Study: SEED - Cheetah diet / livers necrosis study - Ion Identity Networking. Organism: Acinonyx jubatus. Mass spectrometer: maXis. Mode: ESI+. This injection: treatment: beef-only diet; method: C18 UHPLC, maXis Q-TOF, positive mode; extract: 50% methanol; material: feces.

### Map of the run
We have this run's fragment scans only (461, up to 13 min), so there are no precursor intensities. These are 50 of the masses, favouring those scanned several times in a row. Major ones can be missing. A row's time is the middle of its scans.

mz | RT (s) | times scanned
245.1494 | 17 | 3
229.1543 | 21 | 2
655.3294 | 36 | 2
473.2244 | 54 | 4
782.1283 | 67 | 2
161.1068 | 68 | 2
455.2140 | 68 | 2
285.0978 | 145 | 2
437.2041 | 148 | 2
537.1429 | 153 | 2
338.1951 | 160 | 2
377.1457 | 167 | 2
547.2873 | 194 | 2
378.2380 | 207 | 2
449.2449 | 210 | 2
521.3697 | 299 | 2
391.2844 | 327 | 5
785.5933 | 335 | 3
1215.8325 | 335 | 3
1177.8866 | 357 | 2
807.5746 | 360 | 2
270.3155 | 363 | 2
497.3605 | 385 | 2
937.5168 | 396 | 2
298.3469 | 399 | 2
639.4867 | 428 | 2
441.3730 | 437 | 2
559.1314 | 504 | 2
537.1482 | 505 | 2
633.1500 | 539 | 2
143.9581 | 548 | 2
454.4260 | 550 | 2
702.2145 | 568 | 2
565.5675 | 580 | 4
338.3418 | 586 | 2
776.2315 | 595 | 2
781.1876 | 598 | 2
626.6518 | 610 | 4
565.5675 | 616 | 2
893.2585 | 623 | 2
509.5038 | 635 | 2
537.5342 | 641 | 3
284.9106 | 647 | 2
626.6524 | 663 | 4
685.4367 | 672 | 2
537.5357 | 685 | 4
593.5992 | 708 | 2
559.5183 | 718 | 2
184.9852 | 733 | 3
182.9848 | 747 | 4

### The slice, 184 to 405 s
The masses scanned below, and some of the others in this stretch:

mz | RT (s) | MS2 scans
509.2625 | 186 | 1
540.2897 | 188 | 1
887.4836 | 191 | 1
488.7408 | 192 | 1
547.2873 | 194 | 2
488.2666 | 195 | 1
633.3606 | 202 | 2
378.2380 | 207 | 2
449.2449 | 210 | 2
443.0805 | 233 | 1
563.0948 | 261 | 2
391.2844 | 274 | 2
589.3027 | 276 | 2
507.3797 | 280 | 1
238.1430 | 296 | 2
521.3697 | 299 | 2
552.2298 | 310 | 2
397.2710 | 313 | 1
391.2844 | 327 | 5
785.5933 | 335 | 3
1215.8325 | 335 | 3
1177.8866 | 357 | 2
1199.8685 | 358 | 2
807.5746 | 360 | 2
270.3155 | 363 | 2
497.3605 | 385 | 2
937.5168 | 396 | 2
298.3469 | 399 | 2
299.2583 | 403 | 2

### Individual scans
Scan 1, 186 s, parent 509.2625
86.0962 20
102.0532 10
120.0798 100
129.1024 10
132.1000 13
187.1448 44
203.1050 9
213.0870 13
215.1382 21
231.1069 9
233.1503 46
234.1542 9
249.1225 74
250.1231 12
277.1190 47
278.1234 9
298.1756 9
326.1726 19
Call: By mass alone: 129.1024 C6H13N2O+, 120.0798 C8H10N+, 86.0962 C5H12N+.

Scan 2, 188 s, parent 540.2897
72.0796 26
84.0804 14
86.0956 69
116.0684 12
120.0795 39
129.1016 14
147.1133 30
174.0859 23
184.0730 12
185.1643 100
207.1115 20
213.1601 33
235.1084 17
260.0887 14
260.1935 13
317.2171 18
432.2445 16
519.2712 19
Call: By mass alone: 174.0859 C6H12N3O3+, 129.1016 C6H13N2O+, 120.0795 C8H10N+, 86.0956 C5H12N+, 84.0804 C5H10N+.

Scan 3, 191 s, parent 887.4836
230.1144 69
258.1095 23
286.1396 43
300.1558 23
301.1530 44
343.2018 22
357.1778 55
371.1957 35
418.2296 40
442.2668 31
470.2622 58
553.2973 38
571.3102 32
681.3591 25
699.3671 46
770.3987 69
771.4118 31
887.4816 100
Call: Best ion formula, uncertain: C38H67N10O14+. Confidence 0.69.
Annotated peaks:
887.4816 precursor
770.3987 C33H56N9O12+
343.2018 C9H27N8O6+
301.1530 C17H21N2O3+
300.1558 C14H18N7O+
258.1095 C11H12N7O+
230.1144 C10H12N7+

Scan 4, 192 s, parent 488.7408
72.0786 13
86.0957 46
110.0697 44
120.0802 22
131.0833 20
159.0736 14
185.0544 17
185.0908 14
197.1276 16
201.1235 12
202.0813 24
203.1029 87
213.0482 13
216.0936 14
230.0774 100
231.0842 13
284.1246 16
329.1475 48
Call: By mass alone: 120.0802 C8H10N+, 86.0957 C5H12N+.

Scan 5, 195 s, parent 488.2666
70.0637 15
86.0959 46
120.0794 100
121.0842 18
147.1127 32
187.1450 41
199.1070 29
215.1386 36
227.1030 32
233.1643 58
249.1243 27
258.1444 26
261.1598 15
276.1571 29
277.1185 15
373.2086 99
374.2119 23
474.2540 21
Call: By mass alone: 86.0959 C5H12N+.

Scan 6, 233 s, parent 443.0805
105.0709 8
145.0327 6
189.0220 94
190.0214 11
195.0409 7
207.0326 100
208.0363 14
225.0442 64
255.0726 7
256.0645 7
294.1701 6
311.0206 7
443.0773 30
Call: Likely siloxane background ion. Confidence 0.95.

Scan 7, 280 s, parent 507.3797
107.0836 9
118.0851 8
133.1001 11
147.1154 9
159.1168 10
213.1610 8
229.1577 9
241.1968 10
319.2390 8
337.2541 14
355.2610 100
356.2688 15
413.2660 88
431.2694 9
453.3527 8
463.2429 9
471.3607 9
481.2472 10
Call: By mass alone: 159.1168 C12H15+, 147.1154 C11H15+, 133.1001 C10H13+, 118.0851 C5H12NO2+.

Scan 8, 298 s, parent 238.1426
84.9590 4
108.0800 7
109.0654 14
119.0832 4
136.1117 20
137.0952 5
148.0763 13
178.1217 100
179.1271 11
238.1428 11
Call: Ion C13H20NO3+, likely [M+H]+ of C13H19NO3; structure open. Confidence 0.86.
Annotated peaks:
238.1428 precursor
178.1217 C11H16NO+ (C2H4O2 lost)
137.0952 C9H13O+
136.1117 C9H14N+
108.0800 C7H10N+

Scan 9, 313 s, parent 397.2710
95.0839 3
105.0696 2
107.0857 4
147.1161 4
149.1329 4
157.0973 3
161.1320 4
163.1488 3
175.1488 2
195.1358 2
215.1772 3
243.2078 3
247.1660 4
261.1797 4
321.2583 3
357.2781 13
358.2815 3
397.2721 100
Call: By mass alone: 161.1320 C12H17+, 147.1161 C11H15+, 107.0857 C8H11+, 105.0696 C8H9+.

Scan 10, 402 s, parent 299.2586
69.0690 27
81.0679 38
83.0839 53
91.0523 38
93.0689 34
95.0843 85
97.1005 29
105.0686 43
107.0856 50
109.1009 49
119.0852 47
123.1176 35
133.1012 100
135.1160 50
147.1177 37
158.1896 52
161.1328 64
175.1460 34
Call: A weak lead: FA 18:1;O, C18H34O3, [M+H]+. Confidence 0.50.
Annotated peaks:
135.1160 C10H15+
133.1012 C10H13+
119.0852 C9H11+
109.1009 C8H13+
107.0856 C8H11+
105.0686 C8H9+
97.1005 C7H13+
95.0843 C7H11+
93.0689 C7H9+
69.0690 C5H9+

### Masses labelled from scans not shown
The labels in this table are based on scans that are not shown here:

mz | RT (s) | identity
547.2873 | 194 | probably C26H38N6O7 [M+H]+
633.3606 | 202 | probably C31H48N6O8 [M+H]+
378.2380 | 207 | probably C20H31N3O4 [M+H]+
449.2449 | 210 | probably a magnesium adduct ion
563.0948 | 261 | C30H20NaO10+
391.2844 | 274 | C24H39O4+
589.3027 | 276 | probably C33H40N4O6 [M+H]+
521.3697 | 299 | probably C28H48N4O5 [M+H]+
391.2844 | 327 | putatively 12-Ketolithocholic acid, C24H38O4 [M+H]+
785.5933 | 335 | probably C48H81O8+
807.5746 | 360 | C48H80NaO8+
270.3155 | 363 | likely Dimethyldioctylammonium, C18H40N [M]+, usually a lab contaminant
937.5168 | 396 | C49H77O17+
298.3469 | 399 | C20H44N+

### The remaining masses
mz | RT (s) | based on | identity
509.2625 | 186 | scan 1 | not assigned
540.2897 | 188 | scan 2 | not assigned
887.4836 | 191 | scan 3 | tentatively C38H67N10O14+
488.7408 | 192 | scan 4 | not assigned
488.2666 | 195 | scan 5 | not assigned
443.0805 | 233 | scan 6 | probably a siloxane background ion
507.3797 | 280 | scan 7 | not assigned
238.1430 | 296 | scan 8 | probably C13H19NO3 [M+H]+
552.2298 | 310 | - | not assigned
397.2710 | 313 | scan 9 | not assigned
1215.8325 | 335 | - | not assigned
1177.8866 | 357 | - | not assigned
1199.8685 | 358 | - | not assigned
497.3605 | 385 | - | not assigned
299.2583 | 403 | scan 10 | tentatively FA 18:1;O, C18H34O3 [M+H]+